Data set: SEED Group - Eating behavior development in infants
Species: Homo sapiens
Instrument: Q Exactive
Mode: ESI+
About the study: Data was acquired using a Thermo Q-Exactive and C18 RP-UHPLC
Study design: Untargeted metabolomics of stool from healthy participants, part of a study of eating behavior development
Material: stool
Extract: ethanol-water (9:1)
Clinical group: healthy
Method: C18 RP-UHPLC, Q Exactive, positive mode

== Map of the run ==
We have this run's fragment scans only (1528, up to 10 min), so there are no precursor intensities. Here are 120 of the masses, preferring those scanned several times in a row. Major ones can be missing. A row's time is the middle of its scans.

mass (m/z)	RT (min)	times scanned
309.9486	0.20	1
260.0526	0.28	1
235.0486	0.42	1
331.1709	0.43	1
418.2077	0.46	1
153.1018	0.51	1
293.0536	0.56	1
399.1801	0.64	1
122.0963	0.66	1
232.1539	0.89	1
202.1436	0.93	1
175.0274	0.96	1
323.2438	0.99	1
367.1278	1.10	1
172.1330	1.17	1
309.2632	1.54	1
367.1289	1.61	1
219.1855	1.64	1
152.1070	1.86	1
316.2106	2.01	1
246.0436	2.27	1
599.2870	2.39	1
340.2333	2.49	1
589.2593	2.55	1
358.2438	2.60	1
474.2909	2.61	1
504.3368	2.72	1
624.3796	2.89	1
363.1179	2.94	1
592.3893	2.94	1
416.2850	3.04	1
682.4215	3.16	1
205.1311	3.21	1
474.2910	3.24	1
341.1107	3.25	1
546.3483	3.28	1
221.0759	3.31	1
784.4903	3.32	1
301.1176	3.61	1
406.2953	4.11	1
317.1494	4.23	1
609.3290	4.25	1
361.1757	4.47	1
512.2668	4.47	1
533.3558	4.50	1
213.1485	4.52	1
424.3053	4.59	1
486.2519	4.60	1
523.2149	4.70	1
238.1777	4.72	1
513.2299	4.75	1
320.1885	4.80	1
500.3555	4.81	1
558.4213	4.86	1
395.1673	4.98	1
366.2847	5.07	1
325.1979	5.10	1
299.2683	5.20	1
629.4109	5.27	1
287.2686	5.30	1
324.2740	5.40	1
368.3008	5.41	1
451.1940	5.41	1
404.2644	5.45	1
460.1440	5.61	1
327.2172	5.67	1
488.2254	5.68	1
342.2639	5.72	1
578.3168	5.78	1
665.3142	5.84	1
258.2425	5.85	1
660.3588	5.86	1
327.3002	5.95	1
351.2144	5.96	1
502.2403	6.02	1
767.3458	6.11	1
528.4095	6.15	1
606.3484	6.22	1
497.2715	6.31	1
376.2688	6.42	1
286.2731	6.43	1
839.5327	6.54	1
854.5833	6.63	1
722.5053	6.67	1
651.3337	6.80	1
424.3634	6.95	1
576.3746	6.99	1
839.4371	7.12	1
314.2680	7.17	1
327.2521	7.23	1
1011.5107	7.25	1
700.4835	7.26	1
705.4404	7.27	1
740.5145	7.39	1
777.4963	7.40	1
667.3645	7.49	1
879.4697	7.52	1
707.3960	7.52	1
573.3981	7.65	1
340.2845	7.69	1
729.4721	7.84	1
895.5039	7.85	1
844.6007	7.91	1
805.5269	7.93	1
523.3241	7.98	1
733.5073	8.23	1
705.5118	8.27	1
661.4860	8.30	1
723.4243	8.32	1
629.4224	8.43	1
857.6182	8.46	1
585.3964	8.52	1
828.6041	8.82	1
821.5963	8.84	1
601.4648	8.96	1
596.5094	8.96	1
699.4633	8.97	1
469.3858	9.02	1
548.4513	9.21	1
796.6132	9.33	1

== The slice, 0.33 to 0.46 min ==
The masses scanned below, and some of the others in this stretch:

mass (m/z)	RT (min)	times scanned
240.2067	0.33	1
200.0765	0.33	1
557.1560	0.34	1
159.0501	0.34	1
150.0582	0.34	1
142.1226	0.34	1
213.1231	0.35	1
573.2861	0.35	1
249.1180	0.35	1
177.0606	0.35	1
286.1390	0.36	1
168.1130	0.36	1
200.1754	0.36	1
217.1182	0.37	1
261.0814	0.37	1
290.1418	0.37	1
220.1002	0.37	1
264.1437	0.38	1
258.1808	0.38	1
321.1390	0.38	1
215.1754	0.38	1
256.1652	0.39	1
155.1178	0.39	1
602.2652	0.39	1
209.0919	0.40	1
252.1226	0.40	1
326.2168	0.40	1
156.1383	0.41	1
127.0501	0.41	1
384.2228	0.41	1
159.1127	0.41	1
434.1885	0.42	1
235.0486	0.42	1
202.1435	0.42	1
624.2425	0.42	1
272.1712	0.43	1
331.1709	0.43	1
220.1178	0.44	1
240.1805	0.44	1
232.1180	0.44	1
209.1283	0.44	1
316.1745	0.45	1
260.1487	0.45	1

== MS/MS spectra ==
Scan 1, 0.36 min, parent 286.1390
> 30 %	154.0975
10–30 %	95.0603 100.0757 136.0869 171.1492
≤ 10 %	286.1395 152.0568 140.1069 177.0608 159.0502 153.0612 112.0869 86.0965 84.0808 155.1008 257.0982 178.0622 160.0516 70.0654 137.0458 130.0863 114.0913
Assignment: Likely formula C12H19N3O5 ([M+H]+, ion C12H20N3O5+).
Possible structures for C12H19N3O5 [M+H]+ (probability):
  CC(=O)NCCc1cn(C2OC(CO)C(O)C2O)cn1 (in silico): 13%
  none of these: 87%
Annotated peaks:
  84.0808: C5H10N+
  86.0965: C5H12N+
  95.0603: C5H7N2+
  100.0757: C5H10NO+
  112.0869: C5H10N3+
  136.0869: C7H10N3+
  140.1069: C8H14NO+
  154.0975: C7H12N3O+
  171.1492: C9H19N2O+
  286.1395: C12H20N3O5+ precursor

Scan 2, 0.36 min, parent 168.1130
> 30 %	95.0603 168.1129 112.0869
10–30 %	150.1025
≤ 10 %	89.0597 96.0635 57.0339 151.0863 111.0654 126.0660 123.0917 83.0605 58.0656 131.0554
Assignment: [M+H]+ of C8H13N3O; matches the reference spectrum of CCC(=O)NCCc1c[nH]cn1.
Annotated peaks:
  57.0339: C3H5O+
  83.0605: C4H7N2+ loss of C4H7NO
  95.0603: C5H7N2+ loss of C3H7NO
  112.0869: C5H10N3+ loss of C3H4O
  150.1025: C8H12N3+ loss of H2O
  168.1129: C8H14N3O+ precursor

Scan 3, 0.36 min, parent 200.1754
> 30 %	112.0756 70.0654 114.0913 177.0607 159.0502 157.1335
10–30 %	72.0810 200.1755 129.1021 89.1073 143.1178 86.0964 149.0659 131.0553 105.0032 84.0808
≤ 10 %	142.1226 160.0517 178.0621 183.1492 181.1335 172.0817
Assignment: Best ion formula, uncertain: C10H22N3O+.
Annotated peaks:
  70.0654: C4H8N+
  72.0810: C4H10N+
  84.0808: C5H10N+
  86.0964: C5H12N+
  89.1073: C4H13N2+
  112.0756: C6H10NO+ loss of C4H12N2
  114.0913: C6H12NO+ loss of C4H10N2
  129.1021: C6H13N2O+ loss of C4H9N
  142.1226: C8H16NO+ loss of C2H6N2
  143.1178: C7H15N2O+ loss of C3H7N
  157.1335: C8H17N2O+ loss of C2H5N
  183.1492: C10H19N2O+ loss of NH3
  200.1755: C10H22N3O+ precursor

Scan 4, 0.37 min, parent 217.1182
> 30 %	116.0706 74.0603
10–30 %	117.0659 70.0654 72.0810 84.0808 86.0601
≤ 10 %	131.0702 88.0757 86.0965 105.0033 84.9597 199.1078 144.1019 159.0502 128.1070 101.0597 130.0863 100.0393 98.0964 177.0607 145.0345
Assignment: Likely formula C9H16N2O4 ([M+H]+, ion C9H17N2O4+). Likely class: Carboxylic acids and derivatives.
Possible structures for C9H16N2O4 [M+H]+ (probability):
  H-thr-pro-oh, CC(O)C(N)C(=O)N1CCCC1C(=O)O: 44%
  none of these: 56%
Annotated peaks:
  70.0654: C4H8N+
  72.0810: C4H10N+
  74.0603: C3H8NO+
  84.0808: C5H10N+
  86.0601: C4H8NO+
  86.0965: C5H12N+
  88.0757: C4H10NO+
  98.0964: C6H12N+
  100.0393: C4H6NO2+
  101.0597: C5H9O2+
  116.0706: C5H10NO2+
  117.0659: C4H9N2O2+
  128.1070: C7H14NO+ loss of C2H3NO3
  130.0863: C6H12NO2+ loss of C3H5NO2
  131.0702: C6H11O3+ loss of C3H6N2O
  144.1019: C7H14NO2+ loss of C2H3NO2
  199.1078: C9H15N2O3+ loss of H2O

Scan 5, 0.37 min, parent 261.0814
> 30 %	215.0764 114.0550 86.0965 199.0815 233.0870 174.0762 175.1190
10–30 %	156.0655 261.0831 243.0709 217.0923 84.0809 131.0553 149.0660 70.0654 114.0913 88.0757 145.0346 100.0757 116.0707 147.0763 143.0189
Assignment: Appears at about the same time as scan 4, and together they fit one molecule, C9H16N2O4, as [M+H]+ there and [M+2Na-H]+ here. Going by this scan only: Losses from the precursor: H2O to 243.0709, CO to 233.0870, CO2 to 217.0923, CH2O2 to 215.0764. By mass alone: 147.0763 C5H11N2O3+.

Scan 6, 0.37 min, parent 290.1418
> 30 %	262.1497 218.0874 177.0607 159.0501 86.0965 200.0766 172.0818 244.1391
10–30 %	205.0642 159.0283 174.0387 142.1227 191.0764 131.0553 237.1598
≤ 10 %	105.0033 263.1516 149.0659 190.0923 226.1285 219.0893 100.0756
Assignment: By mass alone: 142.1227 C8H16NO+, 100.0756 C5H10NO+, 86.0965 C5H12N+.

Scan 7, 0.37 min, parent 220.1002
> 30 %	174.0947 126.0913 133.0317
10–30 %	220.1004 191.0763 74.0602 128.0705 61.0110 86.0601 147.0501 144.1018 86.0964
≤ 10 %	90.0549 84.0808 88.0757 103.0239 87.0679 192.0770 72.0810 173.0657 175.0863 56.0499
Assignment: Likely formula C9H17NO3S ([M+H]+, ion C9H18NO3S+). Likely class: Carboxylic acids and derivatives.
Possible structures for C9H17NO3S [M+H]+ (probability):
  CSCCC(NC(C)C(C)=O)C(=O)O (in silico): 10%
  2-(2-methylpropanoylamino)-4-methylsulfanylbutanoic acid, CSCCC(NC(=O)C(C)C)C(=O)O (in silico): 3%
  none of these: 87%
Annotated peaks:
  56.0499: C3H6N+
  61.0110: C2H5S+
  72.0810: C4H10N+
  74.0602: C3H8NO+
  84.0808: C5H10N+
  86.0601: C4H8NO+
  86.0964: C5H12N+
  88.0757: C4H10NO+
  90.0549: C3H8NO2+
  126.0913: C7H12NO+ loss of C2H6O2S
  128.0705: C6H10NO2+ loss of C3H8OS
  133.0317: C5H9O2S+ loss of C4H9NO
  144.1018: C7H14NO2+ loss of C2H4OS
  174.0947: C8H16NOS+ loss of CH2O2
  220.1004: C9H18NO3S+ precursor

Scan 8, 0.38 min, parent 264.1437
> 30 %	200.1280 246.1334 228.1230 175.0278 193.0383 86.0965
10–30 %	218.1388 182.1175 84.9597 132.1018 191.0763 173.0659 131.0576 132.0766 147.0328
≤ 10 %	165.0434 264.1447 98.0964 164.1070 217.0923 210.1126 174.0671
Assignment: Likely formula C11H21NO6 ([M+H]+, ion C11H22NO6+). Likely class: Carboxylic acids and derivatives.
Possible structures for C11H21NO6 [M+H]+ (probability):
  CC(C)CC(NCC(=O)C(O)C(O)CO)C(=O)O: 19%
  CC(C)CC(NCC1(O)OCC(O)C1O)C(=O)O (in silico): 6%
  none of these: 75%
Annotated peaks:
  86.0965: C5H12N+
  98.0964: C6H12N+
  132.1018: C6H14NO2+
  164.1070: C10H14NO+
  182.1175: C10H16NO2+
  200.1280: C10H18NO3+ loss of CH2O2 + H2O
  210.1126: C11H16NO3+ loss of 3 H2O
  218.1388: C10H20NO4+ loss of CH2O2
  228.1230: C11H18NO4+ loss of 2 H2O
  246.1334: C11H20NO5+ loss of H2O
  264.1447: C11H22NO6+ precursor

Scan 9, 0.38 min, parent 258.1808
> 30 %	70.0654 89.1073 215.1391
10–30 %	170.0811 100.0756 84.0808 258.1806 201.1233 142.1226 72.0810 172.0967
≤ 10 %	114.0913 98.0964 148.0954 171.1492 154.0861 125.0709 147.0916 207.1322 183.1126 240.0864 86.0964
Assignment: Best ion formula, uncertain: C12H24N3O3+.
Annotated peaks:
  70.0654: C4H8N+
  72.0810: C4H10N+
  84.0808: C5H10N+
  89.1073: C4H13N2+
  98.0964: C6H12N+
  100.0756: C5H10NO+
  114.0913: C6H12NO+
  142.1226: C8H16NO+
  154.0861: C8H12NO2+
  170.0811: C8H12NO3+ loss of C4H12N2
  171.1492: C9H19N2O+ loss of C3H5NO2
  172.0967: C8H14NO3+ loss of C4H10N2
  201.1233: C9H17N2O3+ loss of C3H7N
  215.1391: C10H19N2O3+ loss of C2H5N
  258.1806: C12H24N3O3+ precursor

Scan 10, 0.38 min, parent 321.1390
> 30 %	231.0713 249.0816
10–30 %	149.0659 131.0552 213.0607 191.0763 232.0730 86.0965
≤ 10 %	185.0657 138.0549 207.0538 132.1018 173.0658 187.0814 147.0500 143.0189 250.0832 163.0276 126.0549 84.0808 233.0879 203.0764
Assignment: By mass alone: 138.0549 C7H8NO2+, 132.1018 C6H14NO2+, 86.0965 C5H12N+.

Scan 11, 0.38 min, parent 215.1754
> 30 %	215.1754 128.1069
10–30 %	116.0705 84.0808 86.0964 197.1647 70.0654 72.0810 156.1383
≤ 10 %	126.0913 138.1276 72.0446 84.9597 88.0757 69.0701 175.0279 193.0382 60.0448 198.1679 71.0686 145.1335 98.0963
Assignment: Likely formula C11H22N2O2 ([M+H]+, ion C11H23N2O2+).
Possible structures for C11H22N2O2 [M+H]+ (probability):
  CCCC(=O)NCCCCCNC(C)=O (in silico): 9%
  CC(=O)NCCCCCNC(C)C(C)=O (in silico): 3%
  none of these: 88%
Annotated peaks:
  60.0448: C2H6NO+
  69.0701: C5H9+
  70.0654: C4H8N+
  72.0446: C3H6NO+
  72.0810: C4H10N+
  84.0808: C5H10N+
  86.0964: C5H12N+
  88.0757: C4H10NO+
  98.0963: C6H12N+
  116.0705: C5H10NO2+ loss of C6H13N
  126.0913: C7H12NO+ loss of C4H11NO
  128.1069: C7H14NO+ loss of C4H9NO
  138.1276: C9H16N+ loss of C2H7NO2
  145.1335: C7H17N2O+ loss of C4H6O
  156.1383: C9H18NO+ loss of C2H5NO
  197.1647: C11H21N2O+ loss of H2O
  215.1754: C11H23N2O2+ precursor

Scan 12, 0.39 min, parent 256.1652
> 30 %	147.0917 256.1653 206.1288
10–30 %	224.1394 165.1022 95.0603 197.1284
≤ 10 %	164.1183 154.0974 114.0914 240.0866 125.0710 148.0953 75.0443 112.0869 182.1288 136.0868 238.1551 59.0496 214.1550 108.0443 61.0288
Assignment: Likely formula C12H21N3O3 ([M+H]+, ion C12H22N3O3+).
Annotated peaks:
  95.0603: C5H7N2+
  114.0914: C6H12NO+
  125.0710: C6H9N2O+
  147.0917: C9H11N2+
  154.0974: C7H12N3O+
  164.1183: C9H14N3+ loss of C3H8O3
  165.1022: C9H13N2O+ loss of C3H9NO2
  197.1284: C10H17N2O2+ loss of C2H5NO
  206.1288: C11H16N3O+
  224.1394: C11H18N3O2+ loss of CH4O
  256.1653: C12H22N3O3+ precursor

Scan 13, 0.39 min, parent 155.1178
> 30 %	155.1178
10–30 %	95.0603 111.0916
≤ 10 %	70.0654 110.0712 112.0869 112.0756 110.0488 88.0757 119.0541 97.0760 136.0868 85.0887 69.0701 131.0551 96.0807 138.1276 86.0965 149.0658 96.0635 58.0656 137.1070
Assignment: Ion formula C8H15N2O+; adduct and structure open.
Annotated peaks:
  58.0656: C3H8N+ loss of C5H7NO
  69.0701: C5H9+ loss of C3H6N2O
  70.0654: C4H8N+ loss of C4H7NO
  86.0965: C5H12N+ loss of C3H3NO
  88.0757: C4H10NO+ loss of C4H5N
  95.0603: C5H7N2+ loss of C3H8O
  96.0807: C6H10N+ loss of C2H5NO
  97.0760: C5H9N2+ loss of C3H6O
  111.0916: C6H11N2+ loss of C2H4O
  112.0756: C6H10NO+ loss of C2H5N
  137.1070: C8H13N2+ loss of H2O
  155.1178: C8H15N2O+ precursor

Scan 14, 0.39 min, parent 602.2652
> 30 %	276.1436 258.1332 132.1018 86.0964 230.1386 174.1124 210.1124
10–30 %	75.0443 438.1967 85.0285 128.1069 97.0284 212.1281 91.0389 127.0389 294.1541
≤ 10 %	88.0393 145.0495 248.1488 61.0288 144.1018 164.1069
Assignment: Likely formula C24H43NO16 ([M+H]+, ion C24H44NO16+).
Annotated peaks:
  61.0288: C2H5O2+
  75.0443: C3H7O2+
  85.0285: C4H5O2+
  86.0964: C5H12N+
  88.0393: C3H6NO2+
  91.0389: C3H7O3+
  97.0284: C5H5O2+
  127.0389: C6H7O3+
  128.1069: C7H14NO+
  132.1018: C6H14NO2+
  144.1018: C7H14NO2+
  145.0495: C6H9O4+
  164.1069: C10H14NO+
  174.1124: C8H16NO3+
  210.1124: C11H16NO3+
  212.1281: C11H18NO3+
  230.1386: C11H20NO4+
  248.1488: C11H22NO5+
  258.1332: C12H20NO5+
  276.1436: C12H22NO6+
  294.1541: C12H24NO7+
  438.1967: C18H32NO11+

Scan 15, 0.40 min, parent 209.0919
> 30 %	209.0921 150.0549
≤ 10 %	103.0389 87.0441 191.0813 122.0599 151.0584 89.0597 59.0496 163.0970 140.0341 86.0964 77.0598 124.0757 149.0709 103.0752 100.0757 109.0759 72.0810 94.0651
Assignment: Likely formula C10H12N2O3 ([M+H]+, ion C10H13N2O3+).
Annotated peaks:
  87.0441: C4H7O2+
  103.0389: C4H7O3+
  122.0599: C7H8NO+ loss of C3H5NO2
  150.0549: C8H8NO2+ loss of C2H5NO
  191.0813: C10H11N2O2+ loss of H2O
  209.0921: C10H13N2O3+ precursor

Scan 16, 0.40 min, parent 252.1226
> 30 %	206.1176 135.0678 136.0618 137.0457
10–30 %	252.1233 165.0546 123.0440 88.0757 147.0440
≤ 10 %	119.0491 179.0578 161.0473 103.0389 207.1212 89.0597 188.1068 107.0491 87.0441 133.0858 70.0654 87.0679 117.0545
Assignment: Likely formula C13H17NO4 ([M+H]+, ion C13H18NO4+). Likely class: Carboxylic acids and derivatives.
Possible structures for C13H17NO4 [M+H]+ (probability):
  CC(=O)C(C)NC(Cc1ccc(O)cc1)C(=O)O (in silico): 17%
  CC(C)(C=O)NC(Cc1ccc(O)cc1)C(=O)O (in silico): 3%
  none of these: 80%
Annotated peaks:
  88.0757: C4H10NO+
  89.0597: C4H9O2+
  103.0389: C4H7O3+
  119.0491: C8H7O+
  123.0440: C7H7O2+
  135.0678: C8H9NO+•
  147.0440: C9H7O2+
  165.0546: C9H9O3+ loss of C4H9NO
  188.1068: C12H14NO+ loss of CH2O2 + H2O
  206.1176: C12H16NO2+ loss of CH2O2
  252.1233: C13H18NO4+ precursor

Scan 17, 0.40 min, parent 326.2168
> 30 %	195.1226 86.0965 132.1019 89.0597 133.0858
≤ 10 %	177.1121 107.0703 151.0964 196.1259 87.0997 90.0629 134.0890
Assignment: Best ion formula, uncertain: C14H32NO7+. Another ion of the same compound would help confirm this.
Annotated peaks:
  86.0965: C5H12N+
  89.0597: C4H9O2+
  107.0703: C4H11O3+
  132.1019: C6H14NO2+
  151.0964: C6H15O4+
  177.1121: C8H17O4+
  195.1226: C8H19O5+

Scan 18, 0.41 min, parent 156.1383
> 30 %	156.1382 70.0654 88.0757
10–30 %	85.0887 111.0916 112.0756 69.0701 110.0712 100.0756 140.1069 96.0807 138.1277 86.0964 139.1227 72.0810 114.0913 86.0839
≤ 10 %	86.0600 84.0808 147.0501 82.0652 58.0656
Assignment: Likely formula C9H17NO ([M+H]+, ion C9H18NO+).
Annotated peaks:
  58.0656: C3H8N+ loss of C6H10O
  69.0701: C5H9+ loss of C4H9NO
  70.0654: C4H8N+ loss of C5H10O
  72.0810: C4H10N+ loss of C5H8O
  82.0652: C5H8N+ loss of C4H10O
  84.0808: C5H10N+ loss of C4H8O
  86.0600: C4H8NO+ loss of C5H10
  86.0964: C5H12N+ loss of C4H6O
  88.0757: C4H10NO+ loss of C5H8
  96.0807: C6H10N+ loss of C3H8O
  100.0756: C5H10NO+ loss of C4H8
  112.0756: C6H10NO+ loss of C3H8
  114.0913: C6H12NO+ loss of C3H6
  138.1277: C9H16N+ loss of H2O
  140.1069: C8H14NO+ loss of CH4
  156.1382: C9H18NO+ precursor

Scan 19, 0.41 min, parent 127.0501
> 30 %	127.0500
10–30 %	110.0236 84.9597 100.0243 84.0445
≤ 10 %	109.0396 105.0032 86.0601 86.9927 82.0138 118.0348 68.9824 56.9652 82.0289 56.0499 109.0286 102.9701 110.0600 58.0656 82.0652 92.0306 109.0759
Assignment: Likely Thymine, Cc1cnc(O)nc1O (C5H6N2O2, [M+H]+).

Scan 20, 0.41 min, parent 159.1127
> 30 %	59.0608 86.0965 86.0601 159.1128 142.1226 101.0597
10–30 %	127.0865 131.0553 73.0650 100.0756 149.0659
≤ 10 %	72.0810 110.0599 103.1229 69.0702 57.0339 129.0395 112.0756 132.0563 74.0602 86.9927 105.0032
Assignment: Likely formula C7H14N2O2 ([M+H]+, ion C7H15N2O2+).
Annotated peaks:
  59.0608: C2H7N2+
  69.0702: C5H9+ loss of C2H6N2O2
  72.0810: C4H10N+ loss of C3H5NO2
  73.0650: C4H9O+ loss of C3H6N2O
  86.0601: C4H8NO+ loss of C3H7NO
  86.0965: C5H12N+ loss of C2H3NO2
  100.0756: C5H10NO+ loss of C2H5NO
  101.0597: C5H9O2+ loss of C2H6N2
  103.1229: C5H15N2+ loss of C2O2
  110.0599: C6H8NO+
  127.0865: C6H11N2O+ loss of CH4O
  159.1128: C7H15N2O2+ precursor

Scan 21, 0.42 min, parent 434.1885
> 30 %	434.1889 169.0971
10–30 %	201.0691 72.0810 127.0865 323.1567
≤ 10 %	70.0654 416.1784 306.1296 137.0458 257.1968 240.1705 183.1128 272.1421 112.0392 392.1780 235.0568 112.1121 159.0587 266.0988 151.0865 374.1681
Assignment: Likely formula C17H31N5O4S2 ([M+H]+, ion C17H32N5O4S2+). Likely class: Carboxylic acids and derivatives.
Annotated peaks:
  70.0654: C4H8N+
  72.0810: C4H10N+
  112.0392: C5H6NO2+
  112.1121: C7H14N+
  127.0865: C6H11N2O+
  151.0865: C8H11N2O+
  159.0587: C6H11N2OS+
  169.0971: C8H13N2O2+
  183.1128: C9H15N2O2+
  240.1705: C12H22N3O2+
  257.1968: C12H25N4O2+
  266.0988: C9H20N3O2S2+
  272.1421: C12H22N3O2S+
  306.1296: C12H24N3O2S2+
  323.1567: C12H27N4O2S2+
  374.1681: C15H28N5O2S2+ loss of C2H4O2
  392.1780: C15H30N5O3S2+ loss of C2H2O
  416.1784: C17H30N5O3S2+ loss of H2O
  434.1889: C17H32N5O4S2+ precursor

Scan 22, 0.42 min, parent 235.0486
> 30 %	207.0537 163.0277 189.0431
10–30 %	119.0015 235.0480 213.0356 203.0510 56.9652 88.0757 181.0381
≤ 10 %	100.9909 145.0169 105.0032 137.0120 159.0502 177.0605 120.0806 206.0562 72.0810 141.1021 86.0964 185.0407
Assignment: Likely metal adduct ion. This scan alone may not settle the call.

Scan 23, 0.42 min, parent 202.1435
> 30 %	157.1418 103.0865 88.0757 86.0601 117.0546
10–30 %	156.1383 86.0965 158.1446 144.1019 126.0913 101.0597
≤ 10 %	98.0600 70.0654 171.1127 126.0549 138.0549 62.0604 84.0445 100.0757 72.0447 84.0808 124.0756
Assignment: Likely formula C10H19NO3 ([M+H]+, ion C10H20NO3+). Much of the strong signal is not assigned to this ion.

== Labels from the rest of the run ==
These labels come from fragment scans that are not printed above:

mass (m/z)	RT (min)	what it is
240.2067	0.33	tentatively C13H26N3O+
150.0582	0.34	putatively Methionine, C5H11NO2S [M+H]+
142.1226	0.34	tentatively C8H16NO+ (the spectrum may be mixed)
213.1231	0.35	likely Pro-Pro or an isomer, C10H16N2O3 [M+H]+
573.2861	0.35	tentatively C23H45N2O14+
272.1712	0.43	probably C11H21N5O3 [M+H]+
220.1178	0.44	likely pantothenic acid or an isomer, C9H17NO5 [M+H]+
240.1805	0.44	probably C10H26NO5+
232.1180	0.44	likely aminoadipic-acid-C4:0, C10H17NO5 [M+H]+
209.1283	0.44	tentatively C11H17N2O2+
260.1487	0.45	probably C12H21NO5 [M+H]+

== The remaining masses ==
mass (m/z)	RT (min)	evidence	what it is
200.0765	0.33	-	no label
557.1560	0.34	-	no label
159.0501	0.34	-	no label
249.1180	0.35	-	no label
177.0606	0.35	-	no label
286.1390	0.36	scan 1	probably C12H19N3O5 [M+H]+
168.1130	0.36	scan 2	putatively CCC(=O)NCCc1c[nH]cn1, C8H13N3O [M+H]+
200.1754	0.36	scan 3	tentatively C10H22N3O+
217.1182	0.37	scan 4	probably C9H16N2O4 [M+H]+
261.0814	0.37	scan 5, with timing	probably [M+2Na-H]+ of the molecule that gives 217.1182 (C9H16N2O4)
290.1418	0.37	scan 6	no label
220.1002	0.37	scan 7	probably C9H17NO3S [M+H]+
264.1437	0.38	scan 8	probably C11H21NO6 [M+H]+
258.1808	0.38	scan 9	tentatively C12H24N3O3+
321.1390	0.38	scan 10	no label
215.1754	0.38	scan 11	probably C11H22N2O2 [M+H]+
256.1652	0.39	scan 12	probably C12H21N3O3 [M+H]+
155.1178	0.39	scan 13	C8H15N2O+
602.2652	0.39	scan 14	probably C24H43NO16 [M+H]+
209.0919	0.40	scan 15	probably C10H12N2O3 [M+H]+
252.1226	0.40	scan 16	probably C13H17NO4 [M+H]+
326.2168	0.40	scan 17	tentatively C14H32NO7+
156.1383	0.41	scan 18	probably C9H17NO [M+H]+
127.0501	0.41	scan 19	likely Thymine, C5H6N2O2 [M+H]+
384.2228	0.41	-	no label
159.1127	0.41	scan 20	probably C7H14N2O2 [M+H]+
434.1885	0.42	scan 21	probably C17H31N5O4S2 [M+H]+
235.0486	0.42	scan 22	probably a metal adduct ion
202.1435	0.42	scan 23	probably C10H19NO3 [M+H]+ (the spectrum may be mixed)
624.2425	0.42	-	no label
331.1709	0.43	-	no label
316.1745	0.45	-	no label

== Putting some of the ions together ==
- At 0.37 min, 2 masses probably come from one molecule, C9H16N2O4: 217.1182 [M+H]+ and 261.0814 [M+2Na-H]+.